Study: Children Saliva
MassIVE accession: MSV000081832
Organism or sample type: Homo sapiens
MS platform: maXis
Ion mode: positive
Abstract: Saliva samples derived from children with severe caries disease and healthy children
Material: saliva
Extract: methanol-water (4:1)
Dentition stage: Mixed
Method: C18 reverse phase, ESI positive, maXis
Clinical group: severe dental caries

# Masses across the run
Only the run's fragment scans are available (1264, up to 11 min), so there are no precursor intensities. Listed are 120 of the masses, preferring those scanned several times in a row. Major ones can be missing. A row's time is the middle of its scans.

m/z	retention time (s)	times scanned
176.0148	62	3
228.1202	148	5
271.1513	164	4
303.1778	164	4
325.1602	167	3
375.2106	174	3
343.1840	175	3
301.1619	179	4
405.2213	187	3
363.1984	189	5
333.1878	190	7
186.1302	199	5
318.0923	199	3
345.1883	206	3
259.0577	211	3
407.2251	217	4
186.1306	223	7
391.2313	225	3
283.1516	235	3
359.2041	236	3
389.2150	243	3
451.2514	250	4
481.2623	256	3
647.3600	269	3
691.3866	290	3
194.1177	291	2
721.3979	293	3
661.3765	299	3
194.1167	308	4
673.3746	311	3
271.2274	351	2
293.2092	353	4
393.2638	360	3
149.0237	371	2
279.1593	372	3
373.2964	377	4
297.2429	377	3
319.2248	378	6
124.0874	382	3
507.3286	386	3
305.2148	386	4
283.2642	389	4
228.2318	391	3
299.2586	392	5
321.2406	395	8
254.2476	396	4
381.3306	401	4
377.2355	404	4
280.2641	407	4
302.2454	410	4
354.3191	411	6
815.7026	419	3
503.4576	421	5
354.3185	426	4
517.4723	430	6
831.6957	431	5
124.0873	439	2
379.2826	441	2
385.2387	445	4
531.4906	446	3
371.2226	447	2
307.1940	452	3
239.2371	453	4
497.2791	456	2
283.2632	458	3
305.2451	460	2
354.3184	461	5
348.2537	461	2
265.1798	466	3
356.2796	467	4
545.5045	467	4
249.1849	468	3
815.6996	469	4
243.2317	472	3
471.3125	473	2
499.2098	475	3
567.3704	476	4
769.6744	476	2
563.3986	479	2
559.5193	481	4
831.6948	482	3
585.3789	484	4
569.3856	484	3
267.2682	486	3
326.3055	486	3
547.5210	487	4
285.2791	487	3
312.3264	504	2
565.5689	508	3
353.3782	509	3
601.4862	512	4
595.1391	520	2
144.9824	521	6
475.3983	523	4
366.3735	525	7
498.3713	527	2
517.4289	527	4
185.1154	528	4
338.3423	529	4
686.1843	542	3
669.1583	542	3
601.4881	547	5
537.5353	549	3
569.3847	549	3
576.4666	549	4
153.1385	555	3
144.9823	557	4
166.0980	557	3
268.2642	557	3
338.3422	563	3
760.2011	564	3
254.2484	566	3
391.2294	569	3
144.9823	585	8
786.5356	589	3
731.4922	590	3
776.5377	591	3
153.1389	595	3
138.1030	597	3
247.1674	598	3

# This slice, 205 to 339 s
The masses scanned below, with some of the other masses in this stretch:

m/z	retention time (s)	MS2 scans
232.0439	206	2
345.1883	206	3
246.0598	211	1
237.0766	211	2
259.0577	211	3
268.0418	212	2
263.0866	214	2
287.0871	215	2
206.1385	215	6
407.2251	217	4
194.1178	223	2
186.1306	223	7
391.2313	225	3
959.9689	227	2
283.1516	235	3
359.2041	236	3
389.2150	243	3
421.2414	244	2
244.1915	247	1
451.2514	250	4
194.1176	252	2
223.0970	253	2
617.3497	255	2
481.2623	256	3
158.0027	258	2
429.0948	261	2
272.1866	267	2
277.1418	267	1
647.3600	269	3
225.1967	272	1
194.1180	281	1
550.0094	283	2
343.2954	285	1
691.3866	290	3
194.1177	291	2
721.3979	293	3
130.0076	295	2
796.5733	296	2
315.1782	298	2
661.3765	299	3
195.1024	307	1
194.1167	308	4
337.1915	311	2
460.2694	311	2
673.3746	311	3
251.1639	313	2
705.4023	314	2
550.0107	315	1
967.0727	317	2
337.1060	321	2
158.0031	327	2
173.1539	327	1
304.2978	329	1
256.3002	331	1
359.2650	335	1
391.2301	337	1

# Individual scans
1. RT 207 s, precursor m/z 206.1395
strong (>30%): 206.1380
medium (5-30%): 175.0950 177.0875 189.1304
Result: Ion formula C9H20NO4+; adduct and structure open. This scan alone may not settle the call.

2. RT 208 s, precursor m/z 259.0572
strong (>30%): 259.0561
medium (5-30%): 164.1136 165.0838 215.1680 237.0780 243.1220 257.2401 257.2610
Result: Best ion formula, uncertain: C12H12NaO5+. This ion alone may not settle the call.

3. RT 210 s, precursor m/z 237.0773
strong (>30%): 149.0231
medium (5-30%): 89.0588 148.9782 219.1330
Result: C12H13O5+; most likely C12H12O5 as [M+H]+. No structure assigned. This scan alone may not settle the call. Estimated probability 0.74.

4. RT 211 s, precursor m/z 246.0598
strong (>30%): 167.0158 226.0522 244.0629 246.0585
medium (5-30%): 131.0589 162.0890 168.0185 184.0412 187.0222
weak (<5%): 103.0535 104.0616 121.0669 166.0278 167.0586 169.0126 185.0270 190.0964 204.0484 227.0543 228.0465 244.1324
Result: Neutral losses: HF to 226.0522. Likely 4-(2-acetamidoethyl)benzenesulfonyl fluoride, CC(=O)NCCc1ccc(S(=O)(=O)F)cc1 (C10H12FNO3S, [M+H]+). Estimated probability 0.72.
Possible structures for C10H12FNO3S [M+H]+ (probability): 4-(2-acetamidoethyl)benzenesulfonyl fluoride, CC(=O)NCCc1ccc(S(=O)(=O)F)cc1 0.72; none of these 0.28

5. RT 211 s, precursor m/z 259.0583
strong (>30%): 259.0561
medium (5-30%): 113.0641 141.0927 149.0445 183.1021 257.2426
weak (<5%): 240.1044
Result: Appears at about the same time as scan 3, and together they fit one molecule, C12H12O5, as [M+H]+ there and [M+Na]+ here. That would make the ion C12H12NaO5+.

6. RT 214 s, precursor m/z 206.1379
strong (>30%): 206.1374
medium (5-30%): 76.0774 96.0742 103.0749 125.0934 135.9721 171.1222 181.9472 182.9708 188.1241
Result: Best ion formula, uncertain: C9H20NO4+. This scan alone may not settle the call.

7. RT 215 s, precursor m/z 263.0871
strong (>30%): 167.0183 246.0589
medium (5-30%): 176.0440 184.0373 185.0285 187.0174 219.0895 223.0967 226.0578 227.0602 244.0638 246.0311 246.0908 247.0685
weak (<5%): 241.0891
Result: Elutes with scan 4, and the two masses fit one molecule, C10H12FNO3S, as [M+H]+ there and [M+NH4]+ here. Neutral losses: NH3 to 246.0589. Tentatively 4-(2-acetamidoethyl)benzenesulfonyl fluoride, CC(=O)NCCc1ccc(S(=O)(=O)F)cc1 (C10H12FNO3S, [M+NH4]+). This scan alone may not settle the call. Estimated probability 0.69.
Possible structures for C10H12FNO3S [M+NH4]+ (probability): 4-(2-acetamidoethyl)benzenesulfonyl fluoride, CC(=O)NCCc1ccc(S(=O)(=O)F)cc1 0.69; none of these 0.31

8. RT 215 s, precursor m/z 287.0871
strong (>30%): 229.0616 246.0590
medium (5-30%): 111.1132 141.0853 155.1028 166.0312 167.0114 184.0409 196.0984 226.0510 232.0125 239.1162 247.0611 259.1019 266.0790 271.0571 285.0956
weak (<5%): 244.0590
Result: Ion formula C12H16FN2O3S+; adduct and structure open. This ion alone may not settle the call.

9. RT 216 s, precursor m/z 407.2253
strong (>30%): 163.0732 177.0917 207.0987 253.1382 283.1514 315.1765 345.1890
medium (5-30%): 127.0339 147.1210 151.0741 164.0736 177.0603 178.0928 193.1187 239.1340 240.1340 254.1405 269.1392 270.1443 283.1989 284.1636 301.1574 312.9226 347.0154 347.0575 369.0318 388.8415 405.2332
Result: Best ion formula, uncertain: C15H31N6O7+. Estimated probability 0.63.
Possible structures for C15H30N6O7 [M+H]+ (probability): COCOCN(COC)c1nc(N(CO)COC)nc(N(COC)COC)n1 0.25; none of these 0.75

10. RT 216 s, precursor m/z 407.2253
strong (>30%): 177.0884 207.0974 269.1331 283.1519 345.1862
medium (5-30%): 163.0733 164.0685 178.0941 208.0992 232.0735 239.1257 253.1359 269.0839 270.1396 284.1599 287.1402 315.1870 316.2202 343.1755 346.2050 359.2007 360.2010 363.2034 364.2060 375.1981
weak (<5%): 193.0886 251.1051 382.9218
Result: C15H31N6O7+; most likely C15H30N6O7 as [M+H]+. No structure assigned. Estimated probability 0.73.
Possible structures for C15H30N6O7 [M+H]+ (probability): COCOCN(COC)c1nc(N(CO)COC)nc(N(COC)COC)n1 0.49; none of these 0.51

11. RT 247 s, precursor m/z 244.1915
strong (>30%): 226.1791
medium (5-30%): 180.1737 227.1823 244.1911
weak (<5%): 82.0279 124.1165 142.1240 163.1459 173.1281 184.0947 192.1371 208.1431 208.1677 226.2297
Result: Ion formula C13H26NO3+; adduct and structure open. This scan alone may not settle the call. Estimated probability 0.97.

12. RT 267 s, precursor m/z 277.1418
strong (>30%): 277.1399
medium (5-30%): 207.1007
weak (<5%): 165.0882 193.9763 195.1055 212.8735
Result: Assigned product ions: 207.1007 C12H15O3+, 165.0882 C8H14NaO2+. Best ion formula, uncertain: C14H22NaO4+.

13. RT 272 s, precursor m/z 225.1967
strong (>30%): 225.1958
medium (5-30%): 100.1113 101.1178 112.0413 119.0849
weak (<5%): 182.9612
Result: Assigned ions: 119.0849 C9H11+, 100.1113 C6H14N+. C13H25N2O+; most likely C13H24N2O as [M+H]+. No structure assigned. Estimated probability 0.85.
Possible structures for C13H24N2O [M+H]+ (probability): Dicyclohexylurea, O=C(NC1CCCCC1)NC1CCCCC1 0.32; none of these 0.68

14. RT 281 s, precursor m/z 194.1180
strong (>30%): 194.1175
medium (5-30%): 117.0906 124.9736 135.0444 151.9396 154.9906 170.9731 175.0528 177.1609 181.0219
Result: Neutral losses: C3H9N to 135.0444. Best ion formula, uncertain: C11H16NO2+.

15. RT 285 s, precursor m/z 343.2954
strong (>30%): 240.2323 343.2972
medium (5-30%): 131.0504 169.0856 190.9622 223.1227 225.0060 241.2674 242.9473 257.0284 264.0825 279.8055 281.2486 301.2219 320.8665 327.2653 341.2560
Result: Ion formula C19H39N2O3+; adduct and structure open.

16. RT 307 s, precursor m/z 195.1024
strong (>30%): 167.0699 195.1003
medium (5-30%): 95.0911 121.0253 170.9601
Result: Neutral losses: C2H4 to 167.0699. C11H15O3+; most likely C11H14O3 as [M+H]+. No structure assigned. Estimated probability 0.89.

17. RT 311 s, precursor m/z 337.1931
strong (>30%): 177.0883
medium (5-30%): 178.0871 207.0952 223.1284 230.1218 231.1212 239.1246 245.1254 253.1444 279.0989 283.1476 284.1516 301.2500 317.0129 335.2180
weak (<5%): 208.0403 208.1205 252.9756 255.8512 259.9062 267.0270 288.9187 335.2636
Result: Best ion formula, uncertain: C21H25N2O2+. This scan alone may not settle the call. Some main peaks are unassigned, so the spectrum may be mixed.

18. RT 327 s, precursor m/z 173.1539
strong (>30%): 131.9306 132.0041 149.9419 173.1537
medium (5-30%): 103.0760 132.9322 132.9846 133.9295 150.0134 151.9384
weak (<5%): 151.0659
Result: Best ion formula, uncertain: C10H21O2+. Some main peaks are unassigned, so the spectrum may be mixed.

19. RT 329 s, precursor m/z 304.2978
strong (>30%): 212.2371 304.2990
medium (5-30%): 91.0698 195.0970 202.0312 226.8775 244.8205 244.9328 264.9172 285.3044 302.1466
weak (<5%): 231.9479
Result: Ion formula C21H38N+; adduct and structure open. This scan alone may not settle the call.

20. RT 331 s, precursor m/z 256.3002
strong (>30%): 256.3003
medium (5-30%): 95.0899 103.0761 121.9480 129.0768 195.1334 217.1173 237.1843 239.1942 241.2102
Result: Best ion formula, uncertain: C17H38N+. This scan alone may not settle the call.

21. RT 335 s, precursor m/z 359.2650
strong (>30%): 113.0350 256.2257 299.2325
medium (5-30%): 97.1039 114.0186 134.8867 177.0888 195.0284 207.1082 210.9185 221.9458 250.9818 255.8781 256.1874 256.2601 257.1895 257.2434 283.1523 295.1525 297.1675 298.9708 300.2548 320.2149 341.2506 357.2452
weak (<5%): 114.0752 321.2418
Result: Fragments with one fitting formula: 114.0186 C4H4NO3+. Ranked ion formulas (unconfirmed): C17H35N4O4+ 0.65. The first would be C17H34N4O4 as [M+H]+. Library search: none.

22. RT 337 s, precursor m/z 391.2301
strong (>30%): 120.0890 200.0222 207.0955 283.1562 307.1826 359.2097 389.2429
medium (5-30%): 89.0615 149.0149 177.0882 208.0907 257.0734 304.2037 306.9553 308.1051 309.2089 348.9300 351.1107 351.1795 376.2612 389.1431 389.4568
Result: Likely Hexa(methoxymethyl)melamine, COCN(COC)c1nc(N(COC)COC)nc(N(COC)COC)n1 (C15H30N6O6, [M+H]+). Some main peaks are unassigned, so the spectrum may be mixed.

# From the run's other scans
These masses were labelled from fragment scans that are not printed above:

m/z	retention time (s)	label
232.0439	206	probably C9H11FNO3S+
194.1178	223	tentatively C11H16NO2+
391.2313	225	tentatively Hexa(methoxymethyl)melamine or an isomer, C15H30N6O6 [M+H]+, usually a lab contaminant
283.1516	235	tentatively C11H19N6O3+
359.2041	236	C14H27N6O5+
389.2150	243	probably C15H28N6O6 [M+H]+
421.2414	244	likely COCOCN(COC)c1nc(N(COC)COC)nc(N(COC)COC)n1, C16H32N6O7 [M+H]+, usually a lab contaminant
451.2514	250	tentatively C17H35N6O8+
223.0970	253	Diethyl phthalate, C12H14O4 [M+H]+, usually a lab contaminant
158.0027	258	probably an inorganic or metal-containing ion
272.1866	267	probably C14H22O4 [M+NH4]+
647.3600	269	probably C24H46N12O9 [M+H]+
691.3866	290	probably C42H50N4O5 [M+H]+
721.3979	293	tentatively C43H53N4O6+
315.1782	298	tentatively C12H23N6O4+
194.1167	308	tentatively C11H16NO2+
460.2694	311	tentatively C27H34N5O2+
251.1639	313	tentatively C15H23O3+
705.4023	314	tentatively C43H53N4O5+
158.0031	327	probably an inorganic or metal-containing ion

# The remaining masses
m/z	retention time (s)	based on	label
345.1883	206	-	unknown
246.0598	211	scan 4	likely 4-(2-acetamidoethyl)benzenesulfonyl fluoride, C10H12FNO3S [M+H]+
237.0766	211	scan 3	probably C12H12O5 [M+H]+
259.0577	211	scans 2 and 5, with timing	probably [M+Na]+ of the molecule that gives 237.0766 (C12H12O5)
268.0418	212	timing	probably [M+Na]+ of the molecule that gives 246.0598 (likely 4-(2-acetamidoethyl)benzenesulfonyl fluoride)
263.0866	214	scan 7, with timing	probably [M+NH4]+ of the molecule that gives 246.0598 (likely 4-(2-acetamidoethyl)benzenesulfonyl fluoride)
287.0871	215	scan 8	probably C12H16FN2O3S+
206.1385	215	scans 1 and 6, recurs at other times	probably C9H20NO4+ (perhaps background, or a peak's tail)
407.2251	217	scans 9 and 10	probably C15H30N6O7 [M+H]+
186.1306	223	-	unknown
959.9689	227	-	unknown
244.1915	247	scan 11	probably C13H26NO3+
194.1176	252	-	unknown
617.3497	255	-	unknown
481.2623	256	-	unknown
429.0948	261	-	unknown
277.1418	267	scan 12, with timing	probably [M+Na]+ of the molecule that gives 272.1866 (C14H22O4)
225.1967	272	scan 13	probably C13H24N2O [M+H]+
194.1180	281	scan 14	tentatively C11H16NO2+
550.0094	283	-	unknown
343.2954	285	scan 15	probably C19H39N2O3+
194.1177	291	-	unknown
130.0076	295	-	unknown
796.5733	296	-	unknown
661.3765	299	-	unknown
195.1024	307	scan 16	probably C11H14O3 [M+H]+
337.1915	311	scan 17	tentatively C21H25N2O2+ (the spectrum may be mixed)
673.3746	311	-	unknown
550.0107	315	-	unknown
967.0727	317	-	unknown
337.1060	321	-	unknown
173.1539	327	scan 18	tentatively C10H21O2+ (the spectrum may be mixed)
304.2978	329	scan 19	probably C21H38N+
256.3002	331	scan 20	tentatively C17H38N+
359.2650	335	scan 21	unknown
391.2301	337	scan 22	likely Hexa(methoxymethyl)melamine, C15H30N6O6 [M+H]+ (the spectrum may be mixed), usually a lab contaminant

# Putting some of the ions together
- At 211 s, 3 masses probably come from one molecule, likely 4-(2-acetamidoethyl)benzenesulfonyl fluoride (C10H12FNO3S): 246.0598 [M+H]+, 268.0418 [M+Na]+ and 263.0866 [M+NH4]+.
- At 211 s, 2 masses probably come from one molecule, C12H12O5: 237.0766 [M+H]+ and 259.0577 [M+Na]+.
- At 267 s, 2 masses probably come from one molecule, C14H22O4: 272.1866 [M+NH4]+ and 277.1418 [M+Na]+.